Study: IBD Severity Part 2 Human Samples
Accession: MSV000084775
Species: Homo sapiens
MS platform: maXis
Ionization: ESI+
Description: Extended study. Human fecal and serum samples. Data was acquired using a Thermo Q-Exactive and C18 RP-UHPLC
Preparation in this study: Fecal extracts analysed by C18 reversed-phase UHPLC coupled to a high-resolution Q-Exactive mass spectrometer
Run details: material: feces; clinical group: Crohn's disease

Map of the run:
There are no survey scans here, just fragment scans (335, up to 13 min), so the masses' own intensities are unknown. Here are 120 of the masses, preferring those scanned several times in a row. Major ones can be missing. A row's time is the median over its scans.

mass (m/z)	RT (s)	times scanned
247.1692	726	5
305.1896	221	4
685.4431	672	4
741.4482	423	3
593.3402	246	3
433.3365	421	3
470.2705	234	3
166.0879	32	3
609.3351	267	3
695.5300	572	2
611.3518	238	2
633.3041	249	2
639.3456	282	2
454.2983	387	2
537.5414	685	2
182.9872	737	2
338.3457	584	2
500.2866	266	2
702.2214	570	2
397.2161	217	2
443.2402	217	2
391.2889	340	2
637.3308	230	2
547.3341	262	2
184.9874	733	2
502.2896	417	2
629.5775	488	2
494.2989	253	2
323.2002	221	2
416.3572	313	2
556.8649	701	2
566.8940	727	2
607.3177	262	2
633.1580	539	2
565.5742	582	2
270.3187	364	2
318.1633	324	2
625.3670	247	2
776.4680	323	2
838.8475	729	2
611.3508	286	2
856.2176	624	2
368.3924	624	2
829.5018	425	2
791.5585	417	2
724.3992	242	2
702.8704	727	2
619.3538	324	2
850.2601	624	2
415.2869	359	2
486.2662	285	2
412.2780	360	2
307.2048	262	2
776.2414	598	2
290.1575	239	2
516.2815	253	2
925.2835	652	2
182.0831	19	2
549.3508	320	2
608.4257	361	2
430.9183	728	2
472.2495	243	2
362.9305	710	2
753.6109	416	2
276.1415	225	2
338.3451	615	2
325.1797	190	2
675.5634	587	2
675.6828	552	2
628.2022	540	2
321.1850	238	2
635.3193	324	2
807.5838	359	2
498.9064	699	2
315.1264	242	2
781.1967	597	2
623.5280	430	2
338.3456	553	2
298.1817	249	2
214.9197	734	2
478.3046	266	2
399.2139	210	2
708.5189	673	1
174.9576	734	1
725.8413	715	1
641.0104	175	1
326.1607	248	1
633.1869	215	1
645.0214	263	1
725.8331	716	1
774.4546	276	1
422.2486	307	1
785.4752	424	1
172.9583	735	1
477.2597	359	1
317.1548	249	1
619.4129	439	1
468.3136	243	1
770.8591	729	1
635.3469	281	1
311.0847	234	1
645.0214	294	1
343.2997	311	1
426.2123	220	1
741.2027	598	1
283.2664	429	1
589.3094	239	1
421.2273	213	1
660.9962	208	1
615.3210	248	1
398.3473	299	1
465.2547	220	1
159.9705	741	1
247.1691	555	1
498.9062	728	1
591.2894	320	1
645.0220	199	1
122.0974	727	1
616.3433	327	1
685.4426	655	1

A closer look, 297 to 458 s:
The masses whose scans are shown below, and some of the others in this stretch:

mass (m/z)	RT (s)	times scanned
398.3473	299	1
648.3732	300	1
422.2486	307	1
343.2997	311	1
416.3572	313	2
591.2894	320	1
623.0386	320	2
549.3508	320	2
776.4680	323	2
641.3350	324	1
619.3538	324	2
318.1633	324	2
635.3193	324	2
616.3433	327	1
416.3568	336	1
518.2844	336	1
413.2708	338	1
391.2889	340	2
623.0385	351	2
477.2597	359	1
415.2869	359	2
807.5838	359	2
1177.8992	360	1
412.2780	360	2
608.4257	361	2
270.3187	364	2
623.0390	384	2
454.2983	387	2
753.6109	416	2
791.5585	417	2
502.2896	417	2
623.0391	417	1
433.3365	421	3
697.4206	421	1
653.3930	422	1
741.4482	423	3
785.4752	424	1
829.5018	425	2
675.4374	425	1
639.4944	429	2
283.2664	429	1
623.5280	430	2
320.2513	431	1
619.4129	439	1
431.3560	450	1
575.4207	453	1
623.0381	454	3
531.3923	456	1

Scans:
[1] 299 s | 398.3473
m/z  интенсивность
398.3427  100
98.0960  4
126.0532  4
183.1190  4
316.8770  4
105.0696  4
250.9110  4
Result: Tentative composition C27H44NO+. This scan alone may not settle the call.

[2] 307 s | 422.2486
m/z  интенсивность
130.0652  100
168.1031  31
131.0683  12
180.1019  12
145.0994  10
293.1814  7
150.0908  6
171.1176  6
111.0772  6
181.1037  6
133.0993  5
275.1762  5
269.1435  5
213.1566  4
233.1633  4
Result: C25H32N3O3+; most likely C25H31N3O3 as [M+H]+. No structure assigned. Estimated probability 0.88.
Annotated peaks: 293.1814 C16H25N2O3+ | 233.1633 C14H21N2O+ | 213.1566 C11H21N2O2+ | 180.1019 C10H14NO2+ | 171.1176 C13H15+ | 150.0908 C9H12NO+ | 145.0994 C11H13+ | 133.0993 C10H13+ | 130.0652 C9H8N+

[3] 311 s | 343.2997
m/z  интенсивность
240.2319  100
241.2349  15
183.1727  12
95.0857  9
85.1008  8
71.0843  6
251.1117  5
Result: Tentative composition C19H39N2O3+. This scan alone may not settle the call. Estimated probability 0.78.
Annotated peaks: 240.2319 C15H30NO+ | 183.1727 C12H23O+ | 95.0857 C7H11+ | 85.1008 C6H13+ | 71.0843 C5H11+

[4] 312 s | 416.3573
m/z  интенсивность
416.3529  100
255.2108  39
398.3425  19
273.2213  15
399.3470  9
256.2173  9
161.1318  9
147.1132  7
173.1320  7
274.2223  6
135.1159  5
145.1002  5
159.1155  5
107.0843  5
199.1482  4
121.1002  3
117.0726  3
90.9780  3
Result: Likely Tomatidine, CC1CCC2(NC1)OC1CC3C4CCC5CC(O)CCC5(C)C4CCC3(C)C1C2C (C27H45NO2, [M+H]+). Estimated probability 0.86. Likely class: Steroids and steroid derivatives.
Possible structures for C27H45NO2 [M+H]+ (probability): Tomatidine, CC1CCC2(NC1)OC1CC3C4CCC5CC(O)CCC5(C)C4CCC3(C)C1C2C: 0.86 | something else: 0.14
Annotated peaks: 416.3529 C27H46NO2+ precursor | 398.3425 C27H44NO+ (H2O lost) | 273.2213 C19H29O+ | 255.2108 C19H27+ | 199.1482 C15H19+ | 173.1320 C13H17+ | 161.1318 C12H17+ | 159.1155 C12H15+ | 145.1002 C11H13+ | 135.1159 C10H15+ | 121.1002 C9H13+ | 107.0843 C8H11+

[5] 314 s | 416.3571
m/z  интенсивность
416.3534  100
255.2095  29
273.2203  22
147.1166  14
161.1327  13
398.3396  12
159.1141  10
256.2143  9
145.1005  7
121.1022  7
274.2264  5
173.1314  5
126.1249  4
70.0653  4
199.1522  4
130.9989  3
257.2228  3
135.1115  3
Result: Likely Tomatidine, CC1CCC2(NC1)OC1CC3C4CCC5CC(O)CCC5(C)C4CCC3(C)C1C2C (C27H45NO2, [M+H]+). Estimated probability 0.85. Likely class: Steroids and steroid derivatives. This scan alone may not settle the call.
Possible structures for C27H45NO2 [M+H]+ (probability): Tomatidine, CC1CCC2(NC1)OC1CC3C4CCC5CC(O)CCC5(C)C4CCC3(C)C1C2C: 0.85 | something else: 0.15
Annotated peaks: 416.3534 C27H46NO2+ precursor | 398.3396 C27H44NO+ (H2O lost) | 273.2203 C19H29O+ | 257.2228 C19H29+ | 255.2095 C19H27+ | 173.1314 C13H17+ | 161.1327 C12H17+ | 159.1141 C12H15+ | 147.1166 C11H15+ | 145.1005 C11H13+ | 121.1022 C9H13+ | 70.0653 C4H8N+

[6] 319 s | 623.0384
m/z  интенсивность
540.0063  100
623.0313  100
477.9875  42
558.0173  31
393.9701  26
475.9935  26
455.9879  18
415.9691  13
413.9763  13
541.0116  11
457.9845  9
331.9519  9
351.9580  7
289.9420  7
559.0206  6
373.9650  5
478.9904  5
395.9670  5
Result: Likely inorganic or metal-containing ion. This scan alone may not settle the call. Estimated probability 0.76.

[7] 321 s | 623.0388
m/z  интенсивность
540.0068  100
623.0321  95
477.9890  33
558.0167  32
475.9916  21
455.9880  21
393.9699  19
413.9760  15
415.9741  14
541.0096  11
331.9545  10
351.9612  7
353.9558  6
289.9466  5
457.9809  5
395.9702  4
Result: Likely inorganic or metal-containing ion. This scan alone may not settle the call. Estimated probability 0.75.

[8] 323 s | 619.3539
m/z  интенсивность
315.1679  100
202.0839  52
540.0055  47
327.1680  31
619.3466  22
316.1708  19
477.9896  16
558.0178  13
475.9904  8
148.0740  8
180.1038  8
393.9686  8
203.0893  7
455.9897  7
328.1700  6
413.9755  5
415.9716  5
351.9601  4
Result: Likely Stercobilinogen, CCC1C(=O)NC(Cc2[nH]c(Cc3[nH]c(CC4NC(=O)C(C)C4CC)c(C)c3CCC(=O)O)c(CCC(=O)O)c2C)C1C (C33H48N4O6, [M+Na]+). Estimated probability 0.71.
Possible structures for C33H48N4O6 [M+Na]+ (probability): Stercobilinogen, CCC1C(=O)NC(Cc2[nH]c(Cc3[nH]c(CC4NC(=O)C(C)C4CC)c(C)c3CCC(=O)O)c(CCC(=O)O)c2C)C1C: 0.71 | something else: 0.29

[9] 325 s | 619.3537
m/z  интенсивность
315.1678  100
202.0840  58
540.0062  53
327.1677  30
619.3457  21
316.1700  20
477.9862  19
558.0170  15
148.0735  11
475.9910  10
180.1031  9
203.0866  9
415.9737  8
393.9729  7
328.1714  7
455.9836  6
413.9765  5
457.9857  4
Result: Likely Stercobilinogen, CCC1C(=O)NC(Cc2[nH]c(Cc3[nH]c(CC4NC(=O)C(C)C4CC)c(C)c3CCC(=O)O)c(CCC(=O)O)c2C)C1C (C33H48N4O6, [M+Na]+). This scan alone may not settle the call. Estimated probability 0.71.
Possible structures for C33H48N4O6 [M+Na]+ (probability): Stercobilinogen, CCC1C(=O)NC(Cc2[nH]c(Cc3[nH]c(CC4NC(=O)C(C)C4CC)c(C)c3CCC(=O)O)c(CCC(=O)O)c2C)C1C: 0.71 | something else: 0.29
Annotated peaks: 619.3457 C33H48N4NaO6+ precursor | 180.1031 C10H14NO2+

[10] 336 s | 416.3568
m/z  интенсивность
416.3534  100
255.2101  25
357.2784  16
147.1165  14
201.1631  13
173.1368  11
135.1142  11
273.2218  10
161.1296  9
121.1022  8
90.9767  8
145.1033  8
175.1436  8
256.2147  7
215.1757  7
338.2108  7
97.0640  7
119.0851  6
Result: C27H46NO2+; most likely C27H45NO2 as [M+H]+. No structure assigned. This scan alone may not settle the call. Estimated probability 0.77.
Possible structures for C27H45NO2 [M+H]+ (probability): Tomatidine, CC1CCC2(NC1)OC1CC3C4CCC5CC(O)CCC5(C)C4CCC3(C)C1C2C: 0.47 | Teinemine, CC1CCC(C(C)C2C(O)CC3C4CC=C5CC(O)CCC5(C)C4CCC32C)NC1: 0.03 | something else: 0.50
Annotated peaks: 416.3534 C27H46NO2+ precursor | 357.2784 C24H37O2+ (C3H9N lost) | 273.2218 C19H29O+ | 255.2101 C19H27+ | 215.1757 C16H23+ | 201.1631 C15H21+ | 147.1165 C11H15+ | 135.1142 C10H15+ | 121.1022 C9H13+ | 119.0851 C9H11+ | 97.0640 C6H9O+

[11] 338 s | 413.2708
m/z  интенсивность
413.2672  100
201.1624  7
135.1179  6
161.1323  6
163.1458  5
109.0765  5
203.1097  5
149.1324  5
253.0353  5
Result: Likely 12-Ketolithocholic acid, CC(CCC(=O)O)C1CCC2C3CCC4CC(O)CCC4(C)C3CC(=O)C12C or a close isomer (C24H38O4, [M+Na]+). This scan alone may not settle the call. Estimated probability 0.77.
Possible structures for C24H38O4 [M+Na]+ (probability): 12-Ketolithocholic acid, CC(CCC(=O)O)C1CCC2C3CCC4CC(O)CCC4(C)C3CC(=O)C12C: 0.44 | 3a,7k-chenodeoxy-cholic-acid, CC(CCC(=O)O)C1CCC2C3C(=O)CC4CC(O)CCC4(C)C3CCC12C: 0.09 | 7beta-Hydroxy-12-oxo-5beta-cholan-24-oic Acid, CC(CCC(=O)O)C1CCC2C3C(O)CC4CCCCC4(C)C3CC(=O)C12C: 0.03 | something else: 0.44
Annotated peaks: 413.2672 C24H38NaO4+ precursor | 161.1323 C12H17+ | 149.1324 C11H17+ | 135.1179 C10H15+

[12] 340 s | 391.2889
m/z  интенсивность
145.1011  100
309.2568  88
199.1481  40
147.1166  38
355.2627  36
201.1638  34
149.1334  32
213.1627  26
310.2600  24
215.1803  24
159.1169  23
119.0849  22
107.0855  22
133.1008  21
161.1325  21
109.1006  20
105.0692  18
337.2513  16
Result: Comes out with scan 11, and together they fit one molecule, C24H38O4, as [M+Na]+ there and [M+H]+ here. Tentatively 12-Ketolithocholic acid, CC(CCC(=O)O)C1CCC2C3CCC4CC(O)CCC4(C)C3CC(=O)C12C (C24H38O4, [M+H]+). Estimated probability 0.56. Likely class: Steroids and steroid derivatives.
Possible structures for C24H38O4 [M+H]+ (probability): 12-Ketolithocholic acid, CC(CCC(=O)O)C1CCC2C3CCC4CC(O)CCC4(C)C3CC(=O)C12C: 0.56 | CC(CC(O)C(=O)O)C1CCC2C3CCC4CCCCC4(C)C3CC(=O)C12C: 0.05 | 7beta-Hydroxy-12-oxo-5beta-cholan-24-oic Acid, CC(CCC(=O)O)C1CCC2C3C(O)CC4CCCCC4(C)C3CC(=O)C12C: 0.04 | something else: 0.35
Annotated peaks: 355.2627 C24H35O2+ (2 H2O lost) | 337.2513 C24H33O+ (3 H2O lost) | 309.2568 C23H33+ | 215.1803 C16H23+ | 213.1627 C16H21+ | 201.1638 C15H21+ | 199.1481 C15H19+ | 161.1325 C12H17+ | 159.1169 C12H15+ | 149.1334 C11H17+ | 147.1166 C11H15+ | 145.1011 C11H13+ | 133.1008 C10H13+ | 119.0849 C9H11+ | 109.1006 C8H13+ | 107.0855 C8H11+ | 105.0692 C8H9+

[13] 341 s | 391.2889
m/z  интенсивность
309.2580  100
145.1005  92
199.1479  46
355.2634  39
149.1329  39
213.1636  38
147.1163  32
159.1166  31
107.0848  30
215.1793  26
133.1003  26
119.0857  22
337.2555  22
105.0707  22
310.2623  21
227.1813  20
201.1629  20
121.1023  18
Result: Appears at about the same time as scan 11, and together they fit one molecule, C24H38O4, as [M+Na]+ there and [M+H]+ here. Tentatively 12-Ketolithocholic acid, CC(CCC(=O)O)C1CCC2C3CCC4CC(O)CCC4(C)C3CC(=O)C12C (C24H38O4, [M+H]+). Estimated probability 0.55. Likely class: Steroids and steroid derivatives.
Possible structures for C24H38O4 [M+H]+ (probability): 12-Ketolithocholic acid, CC(CCC(=O)O)C1CCC2C3CCC4CC(O)CCC4(C)C3CC(=O)C12C: 0.55 | CC(CC(O)C(=O)O)C1CCC2C3CCC4CCCCC4(C)C3CC(=O)C12C: 0.05 | 7beta-Hydroxy-12-oxo-5beta-cholan-24-oic Acid, CC(CCC(=O)O)C1CCC2C3C(O)CC4CCCCC4(C)C3CC(=O)C12C: 0.04 | something else: 0.36
Annotated peaks: 355.2634 C24H35O2+ (2 H2O lost) | 309.2580 C23H33+ | 215.1793 C16H23+ | 213.1636 C16H21+ | 201.1629 C15H21+ | 199.1479 C15H19+ | 159.1166 C12H15+ | 149.1329 C11H17+ | 147.1163 C11H15+ | 145.1005 C11H13+ | 133.1003 C10H13+ | 121.1023 C9H13+ | 119.0857 C9H11+ | 107.0848 C8H11+ | 105.0707 C8H9+

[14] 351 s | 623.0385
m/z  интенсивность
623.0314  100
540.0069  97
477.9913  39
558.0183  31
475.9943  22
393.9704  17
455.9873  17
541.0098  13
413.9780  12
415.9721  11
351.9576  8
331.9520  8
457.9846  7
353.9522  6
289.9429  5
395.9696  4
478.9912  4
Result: Likely inorganic or metal-containing ion. This scan alone may not settle the call. Estimated probability 0.76.

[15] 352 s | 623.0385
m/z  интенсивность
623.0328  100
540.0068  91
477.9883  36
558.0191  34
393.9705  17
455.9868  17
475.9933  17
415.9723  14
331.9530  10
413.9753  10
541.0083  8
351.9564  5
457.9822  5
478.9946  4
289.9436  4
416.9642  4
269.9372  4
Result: Likely inorganic or metal-containing ion. This scan alone may not settle the call. Estimated probability 0.78.

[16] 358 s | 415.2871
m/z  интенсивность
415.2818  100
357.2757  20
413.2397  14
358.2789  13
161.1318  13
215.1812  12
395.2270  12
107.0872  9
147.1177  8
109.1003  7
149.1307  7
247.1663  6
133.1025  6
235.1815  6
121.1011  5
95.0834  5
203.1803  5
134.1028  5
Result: Likely ChenoDeoxyCholic acid, CC(CCC(=O)O)C1CCC2C3C(O)CC4CC(O)CCC4(C)C3CCC12C or a close isomer (C24H40O4, [M+Na]+). Estimated probability 0.84. Likely class: Steroids and steroid derivatives. This scan alone may not settle the call.
Annotated peaks: 415.2818 C24H40NaO4+ precursor | 203.1803 C15H23+ | 161.1318 C12H17+ | 147.1177 C11H15+ | 121.1011 C9H13+ | 109.1003 C8H13+

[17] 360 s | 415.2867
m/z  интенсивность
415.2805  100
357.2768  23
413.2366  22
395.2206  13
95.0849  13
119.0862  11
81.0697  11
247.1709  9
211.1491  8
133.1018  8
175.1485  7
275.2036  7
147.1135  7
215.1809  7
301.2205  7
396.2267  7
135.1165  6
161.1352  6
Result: Likely Deoxycholic acid, CC(CCC(=O)O)C1CCC2C3CCC4CC(O)CCC4(C)C3CC(O)C12C or a close isomer (C24H40O4, [M+Na]+). Estimated probability 0.75. Likely class: Steroids and steroid derivatives. This scan alone may not settle the call.
Possible structures for C24H40O4 [M+Na]+ (probability): Deoxycholic acid, CC(CCC(=O)O)C1CCC2C3CCC4CC(O)CCC4(C)C3CC(O)C12C: 0.15 | CC(CCC(=O)O)C1CCC2C3CCC4CC(O)CCC4(C)C3C(O)CC12C: 0.05 | CC(CCC(=O)O)C1CC(O)C2C3CCC4CC(O)CCC4(C)C3CCC12C: 0.05 | Isodeoxycholic acid, CC(CCC(=O)O)C1CCC2C3C(O)CC4CCCCC4(C)C3CC(O)C12C: 0.04 | COC(=O)CC(C)C1CCC2C3C(O)CC4CC(O)CCC4(C)C3CCC12C: 0.03 | something else: 0.68
Annotated peaks: 415.2805 C24H40NaO4+ precursor | 247.1709 C16H23O2+ | 211.1491 C16H19+ | 175.1485 C13H19+ | 135.1165 C10H15+ | 133.1018 C10H13+ | 119.0862 C9H11+ | 95.0849 C7H11+ | 81.0697 C6H9+

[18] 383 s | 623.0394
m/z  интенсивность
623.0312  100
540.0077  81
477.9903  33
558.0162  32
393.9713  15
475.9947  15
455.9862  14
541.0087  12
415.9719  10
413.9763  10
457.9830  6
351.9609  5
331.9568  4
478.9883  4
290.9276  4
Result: Likely inorganic or metal-containing ion. This scan alone may not settle the call. Estimated probability 0.75.

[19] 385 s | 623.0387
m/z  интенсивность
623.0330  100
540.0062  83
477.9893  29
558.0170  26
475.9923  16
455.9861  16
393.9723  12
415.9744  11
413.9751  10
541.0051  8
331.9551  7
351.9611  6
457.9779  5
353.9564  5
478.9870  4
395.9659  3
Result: Likely inorganic or metal-containing ion. This scan alone may not settle the call. Estimated probability 0.78.

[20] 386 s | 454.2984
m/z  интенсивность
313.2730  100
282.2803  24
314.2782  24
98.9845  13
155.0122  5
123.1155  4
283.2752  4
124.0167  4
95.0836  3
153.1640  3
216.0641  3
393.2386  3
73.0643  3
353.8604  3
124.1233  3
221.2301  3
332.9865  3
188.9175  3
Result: Probably LPE 16:0, C21H44NO7P, as [M+H]+. Estimated probability 0.82.
Annotated peaks: 313.2730 C19H37O3+ | 282.2803 C18H36NO+ | 123.1155 C9H15+ | 98.9845 H4O4P+

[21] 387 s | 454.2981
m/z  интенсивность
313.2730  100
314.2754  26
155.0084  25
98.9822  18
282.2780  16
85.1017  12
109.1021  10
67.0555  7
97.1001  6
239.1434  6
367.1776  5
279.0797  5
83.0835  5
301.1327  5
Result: Probably LPE 16:0, C21H44NO7P, as [M+H]+. Estimated probability 0.80.
Annotated peaks: 313.2730 C19H37O3+ | 282.2780 C18H36NO+ | 239.1434 C17H19O+ | 155.0084 C3H8O5P+ | 109.1021 C8H13+ | 98.9822 H4O4P+ | 97.1001 C7H13+ | 85.1017 C6H13+ | 83.0835 C6H11+ | 67.0555 C5H7+

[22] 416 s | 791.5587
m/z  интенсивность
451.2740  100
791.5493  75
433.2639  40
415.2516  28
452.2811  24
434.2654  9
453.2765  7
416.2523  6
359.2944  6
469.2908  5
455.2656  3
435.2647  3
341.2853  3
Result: Tentative composition C48H80KO6+. This ion alone may not settle the call. Much of the strong signal is not assigned to this ion.

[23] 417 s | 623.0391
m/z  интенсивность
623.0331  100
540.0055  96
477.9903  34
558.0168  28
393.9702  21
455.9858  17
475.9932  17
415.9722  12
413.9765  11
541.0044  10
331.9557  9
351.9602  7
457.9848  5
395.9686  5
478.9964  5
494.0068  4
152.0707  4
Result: Likely inorganic or metal-containing ion. This scan alone may not settle the call. Estimated probability 0.78.

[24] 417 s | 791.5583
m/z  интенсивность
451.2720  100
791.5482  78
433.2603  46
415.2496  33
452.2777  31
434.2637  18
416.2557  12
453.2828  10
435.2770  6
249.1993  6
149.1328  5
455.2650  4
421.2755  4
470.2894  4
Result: Tentative composition C48H80KO6+. This ion alone may not settle the call.

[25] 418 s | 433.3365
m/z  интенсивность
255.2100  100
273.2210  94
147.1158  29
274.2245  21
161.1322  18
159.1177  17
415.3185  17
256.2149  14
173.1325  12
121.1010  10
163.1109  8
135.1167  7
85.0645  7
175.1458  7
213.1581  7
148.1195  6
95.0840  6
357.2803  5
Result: [M+H]+ of C27H44O4; a weak lead is Barbourgenin, CC1C2C(CC3C4CCC5CC(O)CCC5(C)C4CCC32C)OC12CCC(CO)CO2 or something close to it. Estimated probability 0.50.
Annotated peaks: 415.3185 C27H43O3+ (H2O lost) | 357.2803 C24H37O2+ (C3H8O2 lost) | 273.2210 C19H29O+ | 255.2100 C19H27+ | 175.1458 C13H19+ | 173.1325 C13H17+ | 163.1109 C11H15O+ | 161.1322 C12H17+ | 159.1177 C12H15+ | 147.1158 C11H15+ | 135.1167 C10H15+ | 121.1010 C9H13+ | 95.0840 C7H11+ | 85.0645 C5H9O+

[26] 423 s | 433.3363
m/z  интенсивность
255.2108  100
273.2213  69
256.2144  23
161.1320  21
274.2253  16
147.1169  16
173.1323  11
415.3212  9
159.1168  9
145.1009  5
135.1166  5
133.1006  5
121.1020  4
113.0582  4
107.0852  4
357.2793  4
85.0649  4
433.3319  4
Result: [M+H]+ of C27H44O4; a weak lead is Barbourgenin, CC1C2C(CC3C4CCC5CC(O)CCC5(C)C4CCC32C)OC12CCC(CO)CO2 or something close to it. Estimated probability 0.50.
Annotated peaks: 433.3319 C27H45O4+ precursor | 415.3212 C27H43O3+ (H2O lost) | 273.2213 C19H29O+ | 255.2108 C19H27+ | 173.1323 C13H17+ | 161.1320 C12H17+ | 159.1168 C12H15+ | 147.1169 C11H15+ | 145.1009 C11H13+ | 135.1166 C10H15+ | 133.1006 C10H13+ | 121.1020 C9H13+

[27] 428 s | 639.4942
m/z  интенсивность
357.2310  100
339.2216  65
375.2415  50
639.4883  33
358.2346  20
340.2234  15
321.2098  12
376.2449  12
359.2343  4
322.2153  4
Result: Tentative composition C36H67N2O7+. This spectrum alone may not be enough to confirm it.

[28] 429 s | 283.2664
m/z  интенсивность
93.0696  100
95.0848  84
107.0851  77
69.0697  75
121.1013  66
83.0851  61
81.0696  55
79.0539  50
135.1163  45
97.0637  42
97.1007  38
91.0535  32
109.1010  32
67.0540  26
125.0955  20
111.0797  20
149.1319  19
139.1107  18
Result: C18H35O2+; most likely C18H34O2 as [M+H]+. No structure assigned. Estimated probability 0.82. Likely class: Fatty Acyls. This scan alone may not settle the call.
Annotated peaks: 149.1319 C11H17+ | 139.1107 C9H15O+ | 135.1163 C10H15+ | 125.0955 C8H13O+ | 121.1013 C9H13+ | 111.0797 C7H11O+ | 109.1010 C8H13+ | 107.0851 C8H11+ | 97.1007 C7H13+ | 97.0637 C6H9O+ | 95.0848 C7H11+ | 93.0696 C7H9+ | 91.0535 C7H7+ | 83.0851 C6H11+ | 81.0696 C6H9+ | 79.0539 C6H7+ | 69.0697 C5H9+ | 67.0540 C5H7+

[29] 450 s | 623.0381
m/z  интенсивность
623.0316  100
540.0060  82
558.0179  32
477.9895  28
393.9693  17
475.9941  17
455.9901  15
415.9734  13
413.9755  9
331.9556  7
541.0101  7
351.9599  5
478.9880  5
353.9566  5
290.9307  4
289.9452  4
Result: Likely inorganic or metal-containing ion. This scan alone may not settle the call. Estimated probability 0.78.

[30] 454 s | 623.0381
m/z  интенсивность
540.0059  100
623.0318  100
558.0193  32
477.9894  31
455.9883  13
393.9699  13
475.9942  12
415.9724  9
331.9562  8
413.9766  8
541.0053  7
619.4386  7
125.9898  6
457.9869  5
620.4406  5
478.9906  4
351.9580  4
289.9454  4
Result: Likely inorganic or metal-containing ion. This scan alone may not settle the call. Estimated probability 0.78.

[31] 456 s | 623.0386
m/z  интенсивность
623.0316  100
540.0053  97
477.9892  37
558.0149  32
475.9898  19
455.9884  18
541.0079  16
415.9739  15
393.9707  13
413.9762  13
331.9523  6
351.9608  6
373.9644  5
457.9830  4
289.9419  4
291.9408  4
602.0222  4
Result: Likely inorganic or metal-containing ion. This scan alone may not settle the call. Estimated probability 0.78.

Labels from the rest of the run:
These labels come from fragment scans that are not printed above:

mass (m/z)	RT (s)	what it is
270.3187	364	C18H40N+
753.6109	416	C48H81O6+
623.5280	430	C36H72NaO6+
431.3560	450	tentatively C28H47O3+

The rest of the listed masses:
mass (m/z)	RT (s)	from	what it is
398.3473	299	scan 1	tentatively C27H44NO+
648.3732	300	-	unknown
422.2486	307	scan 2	probably C25H31N3O3 [M+H]+
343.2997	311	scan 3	tentatively C19H39N2O3+
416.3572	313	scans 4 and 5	likely Tomatidine, C27H45NO2 [M+H]+
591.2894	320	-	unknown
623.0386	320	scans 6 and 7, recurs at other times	probably an inorganic or metal-containing ion (perhaps background, or a peak's tail)
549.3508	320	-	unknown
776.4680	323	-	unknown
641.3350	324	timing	probably [M+2Na-H]+ of the molecule that gives 619.3538 (likely Stercobilinogen)
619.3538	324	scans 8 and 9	likely Stercobilinogen, C33H48N4O6 [M+Na]+
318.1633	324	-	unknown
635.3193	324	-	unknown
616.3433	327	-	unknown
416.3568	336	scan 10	probably C27H45NO2 [M+H]+
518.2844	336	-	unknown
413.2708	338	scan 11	likely 12-Ketolithocholic acid or an isomer, C24H38O4 [M+Na]+
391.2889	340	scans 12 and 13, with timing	probably [M+H]+ of the molecule that gives 413.2708 (likely 12-Ketolithocholic acid or an isomer)
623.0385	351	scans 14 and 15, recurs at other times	probably an inorganic or metal-containing ion (perhaps background, or a peak's tail)
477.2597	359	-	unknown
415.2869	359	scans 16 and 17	likely ChenoDeoxyCholic acid or an isomer, C24H40O4 [M+Na]+
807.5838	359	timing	probably [2M+Na]+ of the molecule that gives 415.2869 (likely ChenoDeoxyCholic acid or an isomer)
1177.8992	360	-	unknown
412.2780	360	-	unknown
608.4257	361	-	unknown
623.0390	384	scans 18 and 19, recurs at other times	probably an inorganic or metal-containing ion (perhaps background, or a peak's tail)
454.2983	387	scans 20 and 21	likely LPE 16:0, C21H44NO7P [M+H]+
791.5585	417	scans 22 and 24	tentatively C48H80KO6+ (the spectrum may be mixed)
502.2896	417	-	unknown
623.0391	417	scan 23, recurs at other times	probably an inorganic or metal-containing ion (perhaps background, or a peak's tail)
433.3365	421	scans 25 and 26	tentatively Barbourgenin or an isomer, C27H44O4 [M+H]+
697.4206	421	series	likely a PEG-type polymer or detergent, in a series 44.026 Da apart in neutral mass
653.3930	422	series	likely a PEG-type polymer or detergent, in a series 44.026 Da apart in neutral mass
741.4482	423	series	likely a PEG-type polymer or detergent, in a series 44.026 Da apart in neutral mass
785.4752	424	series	likely a PEG-type polymer or detergent, in a series 44.026 Da apart in neutral mass
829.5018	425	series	likely a PEG-type polymer or detergent, in a series 44.026 Da apart in neutral mass
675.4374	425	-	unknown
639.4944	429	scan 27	tentatively C36H67N2O7+
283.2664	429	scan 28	probably C18H34O2 [M+H]+
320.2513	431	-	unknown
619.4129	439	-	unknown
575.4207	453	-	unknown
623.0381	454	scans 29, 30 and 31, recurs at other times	probably an inorganic or metal-containing ion (perhaps background, or a peak's tail)
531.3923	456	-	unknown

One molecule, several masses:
- At 324 s, 2 masses probably come from one molecule, likely Stercobilinogen (C33H48N4O6): 619.3538 [M+Na]+ and 641.3350 [M+2Na-H]+.
- At 338 s, 2 masses probably come from one molecule, likely 12-Ketolithocholic acid or an isomer (C24H38O4): 413.2708 [M+Na]+ and 391.2889 [M+H]+.
- At 359 s, 2 masses probably come from one molecule, likely ChenoDeoxyCholic acid or an isomer (C24H40O4): 415.2869 [M+Na]+ and 807.5838 [2M+Na]+.